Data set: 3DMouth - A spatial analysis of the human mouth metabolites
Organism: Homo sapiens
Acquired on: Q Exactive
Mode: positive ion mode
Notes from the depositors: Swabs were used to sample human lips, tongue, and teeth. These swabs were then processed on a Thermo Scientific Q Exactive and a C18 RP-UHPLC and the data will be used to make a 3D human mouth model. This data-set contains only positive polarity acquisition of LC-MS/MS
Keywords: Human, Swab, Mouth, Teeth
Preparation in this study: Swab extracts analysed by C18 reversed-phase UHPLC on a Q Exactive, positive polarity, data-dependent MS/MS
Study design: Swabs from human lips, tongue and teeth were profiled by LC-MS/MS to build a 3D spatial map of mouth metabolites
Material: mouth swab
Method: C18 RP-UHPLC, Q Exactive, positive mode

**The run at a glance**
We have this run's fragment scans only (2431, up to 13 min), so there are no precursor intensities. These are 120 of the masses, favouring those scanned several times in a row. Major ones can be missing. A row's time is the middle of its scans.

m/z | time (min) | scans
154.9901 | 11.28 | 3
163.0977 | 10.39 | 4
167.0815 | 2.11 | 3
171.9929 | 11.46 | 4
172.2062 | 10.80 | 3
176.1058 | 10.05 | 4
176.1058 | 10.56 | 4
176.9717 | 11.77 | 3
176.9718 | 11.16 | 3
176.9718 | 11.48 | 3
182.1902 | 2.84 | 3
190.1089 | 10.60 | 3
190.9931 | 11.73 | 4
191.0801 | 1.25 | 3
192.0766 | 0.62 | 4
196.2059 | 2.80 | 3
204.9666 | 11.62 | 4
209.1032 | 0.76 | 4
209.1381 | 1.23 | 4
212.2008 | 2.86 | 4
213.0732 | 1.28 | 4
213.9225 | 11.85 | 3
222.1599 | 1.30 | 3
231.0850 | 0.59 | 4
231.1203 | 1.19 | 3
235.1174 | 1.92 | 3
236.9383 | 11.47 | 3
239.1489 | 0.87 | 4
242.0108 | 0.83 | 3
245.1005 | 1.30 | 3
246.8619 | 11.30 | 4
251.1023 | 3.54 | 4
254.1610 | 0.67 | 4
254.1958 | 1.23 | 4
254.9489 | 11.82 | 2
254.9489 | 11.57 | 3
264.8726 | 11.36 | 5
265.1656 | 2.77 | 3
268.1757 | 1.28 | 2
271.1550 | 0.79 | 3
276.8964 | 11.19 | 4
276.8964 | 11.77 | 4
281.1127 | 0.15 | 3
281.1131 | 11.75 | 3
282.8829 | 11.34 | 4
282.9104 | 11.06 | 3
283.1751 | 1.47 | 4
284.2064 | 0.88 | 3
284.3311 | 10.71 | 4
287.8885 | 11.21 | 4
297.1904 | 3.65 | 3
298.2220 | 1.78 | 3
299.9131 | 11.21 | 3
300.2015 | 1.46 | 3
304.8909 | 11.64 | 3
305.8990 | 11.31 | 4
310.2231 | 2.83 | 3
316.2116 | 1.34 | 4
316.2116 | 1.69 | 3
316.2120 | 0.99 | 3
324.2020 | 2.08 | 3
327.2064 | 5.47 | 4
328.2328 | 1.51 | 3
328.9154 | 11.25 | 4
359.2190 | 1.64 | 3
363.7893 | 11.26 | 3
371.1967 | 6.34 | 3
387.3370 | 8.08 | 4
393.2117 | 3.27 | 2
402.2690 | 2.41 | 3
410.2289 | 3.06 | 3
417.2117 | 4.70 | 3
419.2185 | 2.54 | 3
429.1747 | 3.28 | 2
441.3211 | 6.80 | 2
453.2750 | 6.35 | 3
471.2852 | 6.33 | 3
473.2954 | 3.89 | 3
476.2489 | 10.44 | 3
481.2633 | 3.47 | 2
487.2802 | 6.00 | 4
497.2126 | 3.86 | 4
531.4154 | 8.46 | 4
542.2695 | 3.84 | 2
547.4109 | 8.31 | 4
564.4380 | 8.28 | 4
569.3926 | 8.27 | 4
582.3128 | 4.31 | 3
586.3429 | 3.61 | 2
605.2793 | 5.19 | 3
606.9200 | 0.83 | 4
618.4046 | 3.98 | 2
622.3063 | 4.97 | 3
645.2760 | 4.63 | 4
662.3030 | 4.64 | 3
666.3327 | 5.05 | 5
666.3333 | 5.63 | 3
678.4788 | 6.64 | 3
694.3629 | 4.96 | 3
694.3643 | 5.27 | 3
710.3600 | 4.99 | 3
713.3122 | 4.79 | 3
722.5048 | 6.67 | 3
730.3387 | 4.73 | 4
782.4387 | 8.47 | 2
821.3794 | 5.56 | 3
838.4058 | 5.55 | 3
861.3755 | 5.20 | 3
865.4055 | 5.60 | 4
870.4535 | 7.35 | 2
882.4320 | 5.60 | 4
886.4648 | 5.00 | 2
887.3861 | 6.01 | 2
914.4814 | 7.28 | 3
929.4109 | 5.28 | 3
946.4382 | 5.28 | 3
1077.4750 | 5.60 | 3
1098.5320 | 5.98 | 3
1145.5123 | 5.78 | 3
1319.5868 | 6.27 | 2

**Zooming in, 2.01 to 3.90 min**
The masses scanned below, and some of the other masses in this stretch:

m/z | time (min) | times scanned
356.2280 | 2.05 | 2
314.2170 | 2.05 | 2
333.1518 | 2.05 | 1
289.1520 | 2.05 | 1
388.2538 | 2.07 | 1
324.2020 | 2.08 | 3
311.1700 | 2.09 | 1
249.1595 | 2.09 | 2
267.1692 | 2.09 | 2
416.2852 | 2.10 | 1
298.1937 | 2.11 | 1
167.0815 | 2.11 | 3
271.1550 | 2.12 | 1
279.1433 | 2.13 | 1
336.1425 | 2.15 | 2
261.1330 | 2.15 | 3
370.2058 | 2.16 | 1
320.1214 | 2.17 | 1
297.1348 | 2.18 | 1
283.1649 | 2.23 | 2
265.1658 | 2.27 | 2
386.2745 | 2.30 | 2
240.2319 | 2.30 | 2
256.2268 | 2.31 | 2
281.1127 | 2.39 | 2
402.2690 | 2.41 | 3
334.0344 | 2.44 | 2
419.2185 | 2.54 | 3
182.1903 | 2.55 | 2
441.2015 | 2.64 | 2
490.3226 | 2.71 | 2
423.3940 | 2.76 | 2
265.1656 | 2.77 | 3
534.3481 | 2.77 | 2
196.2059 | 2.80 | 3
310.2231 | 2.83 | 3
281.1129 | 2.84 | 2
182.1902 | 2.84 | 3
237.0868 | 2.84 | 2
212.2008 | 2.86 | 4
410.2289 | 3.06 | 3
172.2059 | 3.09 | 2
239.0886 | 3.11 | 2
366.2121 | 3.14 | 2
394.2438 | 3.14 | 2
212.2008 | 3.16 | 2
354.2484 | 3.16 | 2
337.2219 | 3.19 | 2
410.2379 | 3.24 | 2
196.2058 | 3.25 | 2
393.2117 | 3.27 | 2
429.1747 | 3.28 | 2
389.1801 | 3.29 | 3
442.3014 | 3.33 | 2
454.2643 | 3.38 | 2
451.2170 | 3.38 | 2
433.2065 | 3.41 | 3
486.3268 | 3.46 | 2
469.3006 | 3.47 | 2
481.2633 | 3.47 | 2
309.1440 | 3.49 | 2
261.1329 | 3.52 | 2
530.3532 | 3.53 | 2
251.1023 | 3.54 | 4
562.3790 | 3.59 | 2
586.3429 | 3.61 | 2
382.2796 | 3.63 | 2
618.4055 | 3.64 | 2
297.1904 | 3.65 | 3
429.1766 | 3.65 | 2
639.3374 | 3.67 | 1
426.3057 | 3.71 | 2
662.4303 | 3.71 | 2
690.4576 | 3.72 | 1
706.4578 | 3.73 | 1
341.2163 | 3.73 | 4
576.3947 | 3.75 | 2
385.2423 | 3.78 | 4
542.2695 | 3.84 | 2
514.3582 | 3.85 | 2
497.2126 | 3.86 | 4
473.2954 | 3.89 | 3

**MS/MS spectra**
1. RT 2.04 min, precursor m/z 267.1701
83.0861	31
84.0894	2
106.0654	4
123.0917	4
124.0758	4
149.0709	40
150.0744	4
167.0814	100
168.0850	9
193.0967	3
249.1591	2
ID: Ion formula probably C14H23N2O3+.
Annotated peaks: 167.0814 C8H11N2O2+ | 149.0709 C8H9N2O+ | 83.0861 C6H11+

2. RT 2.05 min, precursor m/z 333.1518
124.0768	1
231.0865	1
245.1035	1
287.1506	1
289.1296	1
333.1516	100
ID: Ion formula probably C13H26NaO8+. This scan alone may not settle the call.

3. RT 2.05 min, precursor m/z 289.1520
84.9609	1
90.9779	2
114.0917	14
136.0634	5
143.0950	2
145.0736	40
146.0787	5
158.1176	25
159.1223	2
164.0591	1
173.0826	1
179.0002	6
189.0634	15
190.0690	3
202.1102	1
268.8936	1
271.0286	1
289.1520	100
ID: Ion formula probably C14H22N2NaO3+. Another ion of the same compound would help confirm this.
Annotated peaks: 289.1520 C14H22N2NaO3+ (precursor) | 189.0634 C8H10N2NaO2+ | 158.1176 C8H16NO2+ | 145.0736 C7H10N2Na+ | 114.0917 C6H12NO+ | 90.9779 C3NaO2+

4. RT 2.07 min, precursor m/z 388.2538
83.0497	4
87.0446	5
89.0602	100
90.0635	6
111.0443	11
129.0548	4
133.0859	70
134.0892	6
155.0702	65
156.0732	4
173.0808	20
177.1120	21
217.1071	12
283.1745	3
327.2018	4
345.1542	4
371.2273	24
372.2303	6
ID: Tentatively Octaethylene glycol, OCCOCCOCCOCCOCCOCCOCCOCCO (C16H34O9, [M+NH4]+). Likely class: Organooxygen compounds.
Annotated peaks: 371.2273 C16H35O9+ (NH3 lost) | 177.1120 C8H17O4+ | 129.0548 C6H9O3+ | 111.0443 C6H7O2+ | 89.0602 C4H9O2+ | 87.0446 C4H7O2+ | 83.0497 C5H7O+
Possible structures for C16H34O9 [M+NH4]+ (probability): Octaethylene glycol, OCCOCCOCCOCCOCCOCCOCCOCCO 0.54 | other 0.46

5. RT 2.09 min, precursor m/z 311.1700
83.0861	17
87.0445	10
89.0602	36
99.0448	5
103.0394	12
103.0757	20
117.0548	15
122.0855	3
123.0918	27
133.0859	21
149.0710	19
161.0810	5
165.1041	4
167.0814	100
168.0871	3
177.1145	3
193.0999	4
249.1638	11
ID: Ion formula probably C13H27O8+. Some main peaks are unassigned, so the spectrum may be mixed.

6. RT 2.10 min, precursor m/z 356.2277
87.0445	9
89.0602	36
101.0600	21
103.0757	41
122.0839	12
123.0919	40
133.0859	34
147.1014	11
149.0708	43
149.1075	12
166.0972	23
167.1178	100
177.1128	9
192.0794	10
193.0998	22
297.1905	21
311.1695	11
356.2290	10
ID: Ion formula probably C15H34NO8+. This spectrum alone may not be enough to confirm it.

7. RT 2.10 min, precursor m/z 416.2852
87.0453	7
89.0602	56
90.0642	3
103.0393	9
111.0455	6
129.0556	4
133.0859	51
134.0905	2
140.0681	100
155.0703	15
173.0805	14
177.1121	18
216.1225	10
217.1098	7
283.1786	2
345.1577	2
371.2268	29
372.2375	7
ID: C18H42NO9+; most likely C18H38O9 as [M+NH4]+. No structure assigned. Likely class: Organooxygen compounds. This scan alone may not settle the call.
Annotated peaks: 371.2268 C16H35O9+ (C2H7N lost) | 216.1225 C10H18NO4+ | 177.1121 C8H17O4+ | 129.0556 C6H9O3+ | 111.0455 C6H7O2+ | 103.0393 C4H7O3+ | 89.0602 C4H9O2+ | 87.0453 C4H7O2+
Possible structures for C18H38O9 [M+NH4]+ (probability): 3,6,9,12,15,18,21,24-octaoxahexacosan-1-ol, CCOCCOCCOCCOCCOCCOCCOCCOCCO 0.30 | other 0.70

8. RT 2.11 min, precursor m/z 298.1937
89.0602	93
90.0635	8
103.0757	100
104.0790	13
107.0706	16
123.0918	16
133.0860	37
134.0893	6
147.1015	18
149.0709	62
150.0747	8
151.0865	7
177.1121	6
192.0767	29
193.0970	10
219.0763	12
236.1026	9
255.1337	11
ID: C13H29O7+; most likely C13H28O7 as [M+H]+. No structure assigned. The selected precursor is its M+1 isotope peak.

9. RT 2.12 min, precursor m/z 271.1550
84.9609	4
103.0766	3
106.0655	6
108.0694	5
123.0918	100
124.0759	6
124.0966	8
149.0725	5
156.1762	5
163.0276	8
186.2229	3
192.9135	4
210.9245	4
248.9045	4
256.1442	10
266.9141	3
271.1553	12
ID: Ion formula probably C15H19N4O+.
Annotated peaks: 271.1553 C15H19N4O+ (precursor) | 149.0725 C8H9N2O+ | 124.0759 C7H10NO+ | 123.0918 C7H11N2+ | 106.0655 C7H8N+
Possible structures for C15H18N4O [M+H]+ (probability): 1,3-bis(5-amino-2-methylphenyl)urea, Cc1ccc(N)cc1NC(=O)Nc1cc(N)ccc1C 0.23 | 1,3-bis(3-amino-4-methylphenyl)urea, Cc1ccc(NC(=O)Nc2ccc(C)c(N)c2)cc1N 0.07 | other 0.70

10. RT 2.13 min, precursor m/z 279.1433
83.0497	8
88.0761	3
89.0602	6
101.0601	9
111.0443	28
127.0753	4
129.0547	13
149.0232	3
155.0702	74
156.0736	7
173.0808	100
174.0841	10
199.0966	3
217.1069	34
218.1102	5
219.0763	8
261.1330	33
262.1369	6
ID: Tentatively O=C(CCCCC(=O)OCCOCCO)OCCO or a related isomer (C12H22O7, [M+H]+). Likely class: Fatty Acyls.
Annotated peaks: 261.1330 C12H21O6+ (H2O lost) | 217.1069 C10H17O5+ (C2H6O2 lost) | 129.0547 C6H9O3+ | 111.0443 C6H7O2+ | 101.0601 C5H9O2+ | 89.0602 C4H9O2+ | 83.0497 C5H7O+
Possible structures for C12H22O7 [M+H]+ (probability): O=C(CCCCC(=O)OCCOCCO)OCCO 0.27 | 6-[2-[2-(2-hydroxyethoxy)ethoxy]ethoxy]-6-oxohexanoic acid, O=C(O)CCCCC(=O)OCCOCCOCCO 0.03 | other 0.70

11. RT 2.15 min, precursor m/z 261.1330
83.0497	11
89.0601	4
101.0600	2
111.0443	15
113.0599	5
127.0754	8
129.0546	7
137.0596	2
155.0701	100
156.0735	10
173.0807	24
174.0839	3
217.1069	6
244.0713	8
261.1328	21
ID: Reads as magnesium adduct ion (MgC12H19N3O2+).

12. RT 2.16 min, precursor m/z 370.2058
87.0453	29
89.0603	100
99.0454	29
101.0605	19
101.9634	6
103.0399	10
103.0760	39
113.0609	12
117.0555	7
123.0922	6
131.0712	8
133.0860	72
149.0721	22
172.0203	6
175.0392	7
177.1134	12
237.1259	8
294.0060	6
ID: Ion formula probably C15H32NO9+.
Annotated peaks: 177.1134 C8H17O4+ | 175.0392 C10H7O3+ | 131.0712 C6H11O3+ | 117.0555 C5H9O3+ | 113.0609 C6H9O2+ | 103.0760 C5H11O2+ | 103.0399 C4H7O3+ | 101.0605 C5H9O2+ | 99.0454 C5H7O2+ | 89.0603 C4H9O2+ | 87.0453 C4H7O2+

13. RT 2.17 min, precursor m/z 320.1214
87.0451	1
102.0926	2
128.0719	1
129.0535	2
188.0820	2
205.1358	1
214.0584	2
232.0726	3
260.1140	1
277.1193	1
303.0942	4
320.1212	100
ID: C13H19N3NaO5+; most likely C13H19N3O5 as [M+Na]+. No structure assigned.
Annotated peaks: 320.1212 C13H19N3NaO5+ (precursor) | 303.0942 C13H16N2NaO5+ (NH3 lost) | 277.1193 C12H18N2NaO4+ (HNCO lost) | 232.0726 C11H10N3O3+ | 214.0584 C9H9N3NaO2+ | 205.1358 C12H17N2O+ | 188.0820 C10H10N3O+ | 128.0719 C6H10NO2+ | 102.0926 C5H12NO+ | 87.0451 C4H7O2+

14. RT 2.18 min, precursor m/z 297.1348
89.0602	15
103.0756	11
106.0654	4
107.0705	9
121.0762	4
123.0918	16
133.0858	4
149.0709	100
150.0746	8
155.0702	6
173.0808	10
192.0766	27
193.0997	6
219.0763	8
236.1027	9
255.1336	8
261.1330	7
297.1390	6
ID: Ion formula probably C16H17N4O2+. Another ion of the same compound would help confirm this.
Annotated peaks: 192.0766 C9H10N3O2+ | 149.0709 C8H9N2O+ | 123.0918 C7H11N2+ | 103.0756 C5H11O2+

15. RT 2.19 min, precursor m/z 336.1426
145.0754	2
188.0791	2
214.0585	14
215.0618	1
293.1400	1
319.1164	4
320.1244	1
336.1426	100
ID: C16H19N5NaO2+; most likely C16H19N5O2 as [M+Na]+. No structure assigned.
Annotated peaks: 336.1426 C16H19N5NaO2+ (precursor) | 319.1164 C16H16N4NaO2+ (NH3 lost) | 293.1400 C15H18N4NaO+ (HNCO lost) | 214.0585 C9H9N3NaO2+ | 188.0791 C8H11N3NaO+

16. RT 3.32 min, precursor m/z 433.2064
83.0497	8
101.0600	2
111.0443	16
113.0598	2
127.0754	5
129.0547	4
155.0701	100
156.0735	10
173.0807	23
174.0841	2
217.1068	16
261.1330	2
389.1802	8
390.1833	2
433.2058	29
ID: Tentatively 1,4,7,14,17,20-hexaoxacyclohexacosane-8,13,21,26-tetrone, O=C1CCCCC(=O)OCCOCCOC(=O)CCCCC(=O)OCCOCCO1 (C20H32O10, [M+H]+). Likely class: Carboxylic acids and derivatives.
Annotated peaks: 433.2058 C20H33O10+ (precursor) | 389.1802 C18H29O9+ (C2H4O lost) | 217.1068 C10H17O5+ | 127.0754 C7H11O2+ | 111.0443 C6H7O2+ | 83.0497 C5H7O+
Possible structures for C20H32O10 [M+H]+ (probability): 1,4,7,14,17,20-hexaoxacyclohexacosane-8,13,21,26-tetrone, O=C1CCCCC(=O)OCCOCCOC(=O)CCCCC(=O)OCCOCCO1 0.67 | other 0.33

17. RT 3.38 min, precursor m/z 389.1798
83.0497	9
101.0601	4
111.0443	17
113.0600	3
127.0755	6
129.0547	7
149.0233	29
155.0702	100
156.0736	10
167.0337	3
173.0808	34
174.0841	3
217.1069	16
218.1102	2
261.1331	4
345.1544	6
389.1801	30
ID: Tentatively 1,4,7,14,17-pentaoxacyclotricosane-8,13,18,23-tetrone, O=C1CCCCC(=O)OCCOC(=O)CCCCC(=O)OCCOCCO1 (C18H28O9, [M+H]+).
Annotated peaks: 389.1801 C18H29O9+ (precursor) | 345.1544 C16H25O8+ (C2H4O lost) | 217.1069 C10H17O5+ | 149.0233 C8H5O3+ | 129.0547 C6H9O3+ | 127.0755 C7H11O2+ | 111.0443 C6H7O2+ | 101.0601 C5H9O2+ | 83.0497 C5H7O+
Possible structures for C18H28O9 [M+H]+ (probability): 1,4,7,14,17-pentaoxacyclotricosane-8,13,18,23-tetrone, O=C1CCCCC(=O)OCCOC(=O)CCCCC(=O)OCCOCCO1 0.65 | other 0.35

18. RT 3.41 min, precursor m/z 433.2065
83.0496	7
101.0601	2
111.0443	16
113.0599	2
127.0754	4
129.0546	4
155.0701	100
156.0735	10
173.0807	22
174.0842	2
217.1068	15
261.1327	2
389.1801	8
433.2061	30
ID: Tentatively 1,4,7,14,17,20-hexaoxacyclohexacosane-8,13,21,26-tetrone, O=C1CCCCC(=O)OCCOCCOC(=O)CCCCC(=O)OCCOCCO1 (C20H32O10, [M+H]+). Likely class: Carboxylic acids and derivatives.
Annotated peaks: 433.2061 C20H33O10+ (precursor) | 389.1801 C18H29O9+ (C2H4O lost) | 217.1068 C10H17O5+ | 127.0754 C7H11O2+ | 111.0443 C6H7O2+ | 83.0496 C5H7O+
Possible structures for C20H32O10 [M+H]+ (probability): 1,4,7,14,17,20-hexaoxacyclohexacosane-8,13,21,26-tetrone, O=C1CCCCC(=O)OCCOCCOC(=O)CCCCC(=O)OCCOCCO1 0.67 | other 0.33

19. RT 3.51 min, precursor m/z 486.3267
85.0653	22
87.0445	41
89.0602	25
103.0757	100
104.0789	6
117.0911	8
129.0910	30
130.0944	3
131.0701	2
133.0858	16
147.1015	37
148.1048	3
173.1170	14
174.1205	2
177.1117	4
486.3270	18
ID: Tentatively C=CCOCCOCCOCCOCCOCCOCCOCCOCCOCCOC (C22H44O10, [M+NH4]+). Likely class: Organooxygen compounds.
Annotated peaks: 486.3270 C22H48NO10+ (precursor) | 177.1117 C8H17O4+ | 173.1170 C9H17O3+ | 147.1015 C7H15O3+ | 129.0910 C7H13O2+ | 117.0911 C6H13O2+ | 103.0757 C5H11O2+ | 89.0602 C4H9O2+ | 87.0445 C4H7O2+ | 85.0653 C5H9O+
Possible structures for C22H44O10 [M+NH4]+ (probability): C=CCOCCOCCOCCOCCOCCOCCOCCOCCOCCOC 0.61 | other 0.39

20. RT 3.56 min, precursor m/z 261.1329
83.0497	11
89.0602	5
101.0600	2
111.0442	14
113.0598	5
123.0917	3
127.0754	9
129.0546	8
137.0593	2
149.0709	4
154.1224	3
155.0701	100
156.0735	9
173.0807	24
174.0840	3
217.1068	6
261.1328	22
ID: Ion formula probably C12H21O6+. May be an in-source fragment.
Annotated peaks: 261.1328 C12H21O6+ (precursor) | 217.1068 C10H17O5+ (C2H4O lost) | 129.0546 C6H9O3+ | 127.0754 C7H11O2+ | 113.0598 C6H9O2+ | 111.0442 C6H7O2+ | 89.0602 C4H9O2+ | 83.0497 C5H7O+

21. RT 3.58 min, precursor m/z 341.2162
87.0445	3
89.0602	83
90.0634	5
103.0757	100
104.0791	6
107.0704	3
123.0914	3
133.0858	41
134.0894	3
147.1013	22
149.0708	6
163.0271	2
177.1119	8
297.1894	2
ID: Tentatively COCCOCCOCCOCCOCCOCCOCCO or a related isomer (C15H32O8, [M+H]+). Likely class: Organooxygen compounds.
Annotated peaks: 177.1119 C8H17O4+ | 147.1013 C7H15O3+ | 103.0757 C5H11O2+ | 89.0602 C4H9O2+
Possible structures for C15H32O8 [M+H]+ (probability): COCCOCCOCCOCCOCCOCCOCCO 0.50 | other 0.50

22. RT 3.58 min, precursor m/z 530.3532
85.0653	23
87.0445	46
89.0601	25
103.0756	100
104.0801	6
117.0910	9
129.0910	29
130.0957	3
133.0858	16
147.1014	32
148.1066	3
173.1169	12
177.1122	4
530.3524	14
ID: Tentatively C=CCOCCOCCOCCOCCOCCOCCOCCOCCOCCOCCOC (C24H48O11, [M+NH4]+). Likely class: Organooxygen compounds.
Annotated peaks: 530.3524 C24H52NO11+ (precursor) | 173.1169 C9H17O3+ | 147.1014 C7H15O3+ | 129.0910 C7H13O2+ | 117.0910 C6H13O2+ | 103.0756 C5H11O2+ | 89.0601 C4H9O2+ | 87.0445 C4H7O2+ | 85.0653 C5H9O+
Possible structures for C24H48O11 [M+NH4]+ (probability): C=CCOCCOCCOCCOCCOCCOCCOCCOCCOCCOCCOC 0.53 | C=COCCCOCCOCCOCCOCCOCCOCCOCCOCCOCCOC 0.03 | other 0.44

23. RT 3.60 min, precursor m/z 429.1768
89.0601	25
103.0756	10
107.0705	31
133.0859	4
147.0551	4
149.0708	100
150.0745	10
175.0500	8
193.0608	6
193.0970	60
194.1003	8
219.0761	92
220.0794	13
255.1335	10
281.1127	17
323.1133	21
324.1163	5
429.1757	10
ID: Ion formula probably C21H25N4O6+.
Annotated peaks: 429.1757 C21H25N4O6+ (precursor) | 323.1133 C17H15N4O3+ | 281.1127 C13H17N2O5+ | 255.1335 C12H19N2O4+ | 219.0761 C11H11N2O3+ | 193.0970 C10H13N2O2+ | 193.0608 C9H9N2O3+ | 175.0500 C9H7N2O2+ | 149.0708 C8H9N2O+ | 147.0551 C8H7N2O+ | 107.0705 C4H11O3+ | 103.0756 C5H11O2+
Possible structures for C21H24N4O6 [M+H]+ (probability): Cc1ccc(NC(=O)Nc2ccc(C)c(NC(=O)OCCOCCO)c2)cc1N=C=O (in silico) 0.14 | other 0.86

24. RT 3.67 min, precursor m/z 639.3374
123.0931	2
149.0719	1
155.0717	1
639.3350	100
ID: Ion formula C28H56KO13+; adduct and structure open. Another ion of the same compound would help confirm this.

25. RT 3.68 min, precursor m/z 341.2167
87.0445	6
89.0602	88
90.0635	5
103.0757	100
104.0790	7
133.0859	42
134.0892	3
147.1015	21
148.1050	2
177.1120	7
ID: Tentatively COCCOCCOCCOCCOCCOCCOCCO or a related isomer (C15H32O8, [M+H]+). Likely class: Organooxygen compounds.
Annotated peaks: 177.1120 C8H17O4+ | 147.1015 C7H15O3+ | 103.0757 C5H11O2+ | 89.0602 C4H9O2+ | 87.0445 C4H7O2+
Possible structures for C15H32O8 [M+H]+ (probability): COCCOCCOCCOCCOCCOCCOCCO 0.50 | other 0.50

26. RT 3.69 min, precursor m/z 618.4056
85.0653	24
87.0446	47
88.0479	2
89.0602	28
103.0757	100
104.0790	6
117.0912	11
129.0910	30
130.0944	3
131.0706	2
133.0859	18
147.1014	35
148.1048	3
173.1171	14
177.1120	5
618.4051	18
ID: Tentatively C=CCOCCOCCOCCOCCOCCOCCOCCOCCOCCOCCOCCOCCOC (C28H56O13, [M+NH4]+). Likely class: Organooxygen compounds.
Annotated peaks: 618.4051 C28H60NO13+ (precursor) | 177.1120 C8H17O4+ | 173.1171 C9H17O3+ | 147.1014 C7H15O3+ | 129.0910 C7H13O2+ | 117.0912 C6H13O2+ | 103.0757 C5H11O2+ | 89.0602 C4H9O2+ | 87.0446 C4H7O2+ | 85.0653 C5H9O+
Possible structures for C28H56O13 [M+NH4]+ (probability): C=CCOCCOCCOCCOCCOCCOCCOCCOCCOCCOCCOCCOCCOC 0.58 | COCCOCCOCCOCCOCCOCCOCCOCCOCCOCCOCCOC1CCCCO1 0.05 | C=COCCCOCCOCCOCCOCCOCCOCCOCCOCCOCCOCCOCCOC 0.03 | other 0.34

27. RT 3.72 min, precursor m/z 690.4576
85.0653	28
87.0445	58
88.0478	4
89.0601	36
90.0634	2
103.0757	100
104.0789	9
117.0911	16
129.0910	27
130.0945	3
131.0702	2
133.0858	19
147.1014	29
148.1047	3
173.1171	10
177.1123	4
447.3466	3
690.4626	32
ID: Ion formula probably C32H68NO14+.
Annotated peaks: 690.4626 C32H68NO14+ (precursor) | 177.1123 C8H17O4+ | 173.1171 C9H17O3+ | 147.1014 C7H15O3+ | 129.0910 C7H13O2+ | 117.0911 C6H13O2+ | 103.0757 C5H11O2+ | 89.0601 C4H9O2+ | 87.0445 C4H7O2+ | 85.0653 C5H9O+

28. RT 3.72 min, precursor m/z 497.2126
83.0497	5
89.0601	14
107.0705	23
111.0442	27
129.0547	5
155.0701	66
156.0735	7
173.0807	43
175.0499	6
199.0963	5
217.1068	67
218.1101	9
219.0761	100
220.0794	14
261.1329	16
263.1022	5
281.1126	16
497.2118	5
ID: Reads as magnesium adduct ion (MgC17H37N4O9S+).

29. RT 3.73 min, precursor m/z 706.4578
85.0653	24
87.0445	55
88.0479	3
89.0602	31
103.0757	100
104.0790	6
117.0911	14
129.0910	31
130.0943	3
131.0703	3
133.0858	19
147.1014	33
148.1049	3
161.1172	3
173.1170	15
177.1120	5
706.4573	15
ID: Ion formula probably C32H68NO15+.
Annotated peaks: 706.4573 C32H68NO15+ (precursor) | 177.1120 C8H17O4+ | 173.1170 C9H17O3+ | 147.1014 C7H15O3+ | 129.0910 C7H13O2+ | 117.0911 C6H13O2+ | 103.0757 C5H11O2+ | 89.0602 C4H9O2+ | 87.0445 C4H7O2+ | 85.0653 C5H9O+

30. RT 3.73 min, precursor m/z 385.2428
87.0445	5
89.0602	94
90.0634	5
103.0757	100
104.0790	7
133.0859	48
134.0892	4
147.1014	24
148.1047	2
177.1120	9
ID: Tentatively COCCOCCOCCOCCOCCOCCOCCOCCO (C17H36O9, [M+H]+). Likely class: Organooxygen compounds.
Annotated peaks: 177.1120 C8H17O4+ | 147.1014 C7H15O3+ | 103.0757 C5H11O2+ | 89.0602 C4H9O2+ | 87.0445 C4H7O2+
Possible structures for C17H36O9 [M+H]+ (probability): COCCOCCOCCOCCOCCOCCOCCOCCO 0.53 | other 0.47

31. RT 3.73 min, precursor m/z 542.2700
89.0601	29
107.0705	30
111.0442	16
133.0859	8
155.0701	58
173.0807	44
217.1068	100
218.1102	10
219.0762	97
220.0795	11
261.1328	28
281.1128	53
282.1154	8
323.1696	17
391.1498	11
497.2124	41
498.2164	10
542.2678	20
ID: Losses from the precursor: C2H7N to 497.2124. Fragments with one fitting formula: 107.0705 C4H11O3+, 89.0601 C4H9O2+. Formula: undetermined. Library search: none.

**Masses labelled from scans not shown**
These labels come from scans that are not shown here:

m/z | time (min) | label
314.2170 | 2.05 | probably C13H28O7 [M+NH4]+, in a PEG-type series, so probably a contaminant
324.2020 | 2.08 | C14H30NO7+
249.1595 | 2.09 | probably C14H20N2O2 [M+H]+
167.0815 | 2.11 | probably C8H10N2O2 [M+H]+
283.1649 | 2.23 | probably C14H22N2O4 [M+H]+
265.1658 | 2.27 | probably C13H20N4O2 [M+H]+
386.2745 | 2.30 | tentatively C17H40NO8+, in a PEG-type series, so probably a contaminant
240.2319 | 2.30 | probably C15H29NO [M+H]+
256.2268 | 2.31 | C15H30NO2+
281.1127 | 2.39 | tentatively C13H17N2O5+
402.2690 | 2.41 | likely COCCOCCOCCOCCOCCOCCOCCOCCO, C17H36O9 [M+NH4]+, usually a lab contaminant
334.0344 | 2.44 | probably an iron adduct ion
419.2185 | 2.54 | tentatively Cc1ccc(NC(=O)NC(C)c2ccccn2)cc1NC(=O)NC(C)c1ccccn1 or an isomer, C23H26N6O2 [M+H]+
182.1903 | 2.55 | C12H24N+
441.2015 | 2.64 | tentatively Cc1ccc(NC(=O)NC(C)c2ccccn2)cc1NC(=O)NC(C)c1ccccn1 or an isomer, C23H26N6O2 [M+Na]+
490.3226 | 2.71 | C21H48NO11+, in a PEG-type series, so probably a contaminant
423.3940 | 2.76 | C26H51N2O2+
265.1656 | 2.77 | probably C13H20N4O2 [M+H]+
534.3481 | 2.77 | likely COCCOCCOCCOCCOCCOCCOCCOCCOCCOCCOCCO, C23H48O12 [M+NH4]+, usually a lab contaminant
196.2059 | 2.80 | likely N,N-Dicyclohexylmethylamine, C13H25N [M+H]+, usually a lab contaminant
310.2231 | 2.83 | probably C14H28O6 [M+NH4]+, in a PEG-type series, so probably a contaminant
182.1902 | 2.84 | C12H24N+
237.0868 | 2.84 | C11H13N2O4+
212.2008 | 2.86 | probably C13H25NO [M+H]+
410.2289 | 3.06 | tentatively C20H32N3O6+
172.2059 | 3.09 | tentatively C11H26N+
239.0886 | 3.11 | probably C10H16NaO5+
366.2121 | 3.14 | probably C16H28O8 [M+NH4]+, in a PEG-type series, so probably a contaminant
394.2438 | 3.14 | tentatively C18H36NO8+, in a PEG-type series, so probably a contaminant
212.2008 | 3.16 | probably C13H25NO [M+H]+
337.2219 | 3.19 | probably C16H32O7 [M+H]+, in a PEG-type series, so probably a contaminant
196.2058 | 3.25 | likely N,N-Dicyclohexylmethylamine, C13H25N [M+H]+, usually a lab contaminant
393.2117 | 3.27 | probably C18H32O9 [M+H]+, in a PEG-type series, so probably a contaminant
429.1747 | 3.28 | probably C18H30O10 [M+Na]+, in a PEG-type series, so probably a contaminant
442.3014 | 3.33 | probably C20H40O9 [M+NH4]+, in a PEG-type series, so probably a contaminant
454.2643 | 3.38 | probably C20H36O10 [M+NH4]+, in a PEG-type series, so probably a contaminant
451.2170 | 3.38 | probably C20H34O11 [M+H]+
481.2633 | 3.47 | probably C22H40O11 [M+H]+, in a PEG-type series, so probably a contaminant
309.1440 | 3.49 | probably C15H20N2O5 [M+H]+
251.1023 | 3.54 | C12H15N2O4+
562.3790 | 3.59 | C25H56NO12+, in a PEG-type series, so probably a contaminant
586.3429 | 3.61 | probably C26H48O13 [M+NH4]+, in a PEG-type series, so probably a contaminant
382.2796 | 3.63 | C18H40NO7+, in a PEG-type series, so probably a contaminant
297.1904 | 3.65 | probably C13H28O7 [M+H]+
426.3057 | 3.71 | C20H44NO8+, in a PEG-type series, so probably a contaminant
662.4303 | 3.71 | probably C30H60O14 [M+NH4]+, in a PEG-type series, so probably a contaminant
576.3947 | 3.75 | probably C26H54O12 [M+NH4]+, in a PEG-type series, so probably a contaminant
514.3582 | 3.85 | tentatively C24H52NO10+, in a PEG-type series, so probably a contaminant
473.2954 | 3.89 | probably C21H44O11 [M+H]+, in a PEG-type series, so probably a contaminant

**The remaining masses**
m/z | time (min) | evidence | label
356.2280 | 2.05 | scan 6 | tentatively C15H34NO8+
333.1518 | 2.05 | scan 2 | tentatively C13H26NaO8+
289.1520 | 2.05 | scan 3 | tentatively C14H22N2NaO3+
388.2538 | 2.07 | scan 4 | tentatively Octaethylene glycol, C16H34O9 [M+NH4]+, usually a lab contaminant
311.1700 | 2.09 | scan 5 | tentatively C13H27O8+ (the spectrum may be mixed)
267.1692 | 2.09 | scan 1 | tentatively C14H23N2O3+
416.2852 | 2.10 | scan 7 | probably C18H38O9 [M+NH4]+
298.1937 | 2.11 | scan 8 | perhaps an isotope peak of C13H29O7+
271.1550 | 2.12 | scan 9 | tentatively C15H19N4O+
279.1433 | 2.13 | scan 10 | tentatively O=C(CCCCC(=O)OCCOCCO)OCCO or an isomer, C12H22O7 [M+H]+, usually a lab contaminant
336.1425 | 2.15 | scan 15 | probably C16H19N5O2 [M+Na]+
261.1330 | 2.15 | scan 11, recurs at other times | probably a magnesium adduct ion (perhaps background, or a peak's tail)
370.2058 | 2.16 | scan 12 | tentatively C15H32NO9+
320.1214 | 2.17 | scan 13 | probably C13H19N3O5 [M+Na]+
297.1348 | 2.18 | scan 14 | tentatively C16H17N4O2+
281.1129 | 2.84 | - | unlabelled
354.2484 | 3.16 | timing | probably [M+NH4]+ of the molecule that gives 337.2219 (C16H32O7), in a PEG-type series, so probably a contaminant
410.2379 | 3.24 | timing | probably [M+NH4]+ of the molecule that gives 393.2117 (C18H32O9), in a PEG-type series, so probably a contaminant
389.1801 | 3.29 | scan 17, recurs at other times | tentatively 1,4,7,14,17-pentaoxacyclotricosane-8,13,18,23-tetrone, C18H28O9 [M+H]+, usually a lab contaminant (perhaps background, or a peak's tail)
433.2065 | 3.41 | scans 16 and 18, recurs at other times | tentatively 1,4,7,14,17,20-hexaoxacyclohexacosane-8,13,21,26-tetrone, C20H32O10 [M+H]+, usually a lab contaminant (perhaps background, or a peak's tail)
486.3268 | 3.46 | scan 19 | tentatively C=CCOCCOCCOCCOCCOCCOCCOCCOCCOCCOC, C22H44O10 [M+NH4]+, usually a lab contaminant
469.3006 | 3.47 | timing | probably [M+H]+ of the molecule that gives 486.3268 (tentatively C=CCOCCOCCOCCOCCOCCOCCOCCOCCOCCOC), usually a lab contaminant
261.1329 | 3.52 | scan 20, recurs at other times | tentatively C12H21O6+ (perhaps background, or a peak's tail)
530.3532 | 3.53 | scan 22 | tentatively C=CCOCCOCCOCCOCCOCCOCCOCCOCCOCCOCCOC, C24H48O11 [M+NH4]+, usually a lab contaminant
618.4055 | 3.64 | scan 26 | tentatively C=CCOCCOCCOCCOCCOCCOCCOCCOCCOCCOCCOCCOCCOC, C28H56O13 [M+NH4]+, usually a lab contaminant
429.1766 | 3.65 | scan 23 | tentatively C21H25N4O6+
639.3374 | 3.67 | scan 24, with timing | probably [M+K]+ of the molecule that gives 618.4055 (tentatively C=CCOCCOCCOCCOCCOCCOCCOCCOCCOCCOCCOCCOCCOC), usually a lab contaminant
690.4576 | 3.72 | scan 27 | tentatively C32H68NO14+
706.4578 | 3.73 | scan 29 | tentatively C32H68NO15+, in a PEG-type series, so probably a contaminant
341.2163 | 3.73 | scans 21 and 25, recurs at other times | tentatively COCCOCCOCCOCCOCCOCCOCCO or an isomer, C15H32O8 [M+H]+, usually a lab contaminant (perhaps background, or a peak's tail)
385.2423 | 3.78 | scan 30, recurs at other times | tentatively COCCOCCOCCOCCOCCOCCOCCOCCO, C17H36O9 [M+H]+, usually a lab contaminant (perhaps background, or a peak's tail)
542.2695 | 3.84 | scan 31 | unlabelled
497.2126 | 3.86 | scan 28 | probably a magnesium adduct ion

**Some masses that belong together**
- At 3.19 min, 2 masses probably come from one molecule, C16H32O7, in a PEG-type series, so probably a contaminant: 337.2219 [M+H]+ and 354.2484 [M+NH4]+.
- At 3.27 min, 2 masses probably come from one molecule, C18H32O9, in a PEG-type series, so probably a contaminant: 393.2117 [M+H]+ and 410.2379 [M+NH4]+.
- At 3.46 min, 2 masses probably come from one molecule, tentatively C=CCOCCOCCOCCOCCOCCOCCOCCOCCOCCOC (C22H44O10), usually a lab contaminant: 486.3268 [M+NH4]+ and 469.3006 [M+H]+.
- At 3.64 min, 2 masses probably come from one molecule, tentatively C=CCOCCOCCOCCOCCOCCOCCOCCOCCOCCOCCOCCOCCOC (C28H56O13), usually a lab contaminant: 618.4055 [M+NH4]+ and 639.3374 [M+K]+.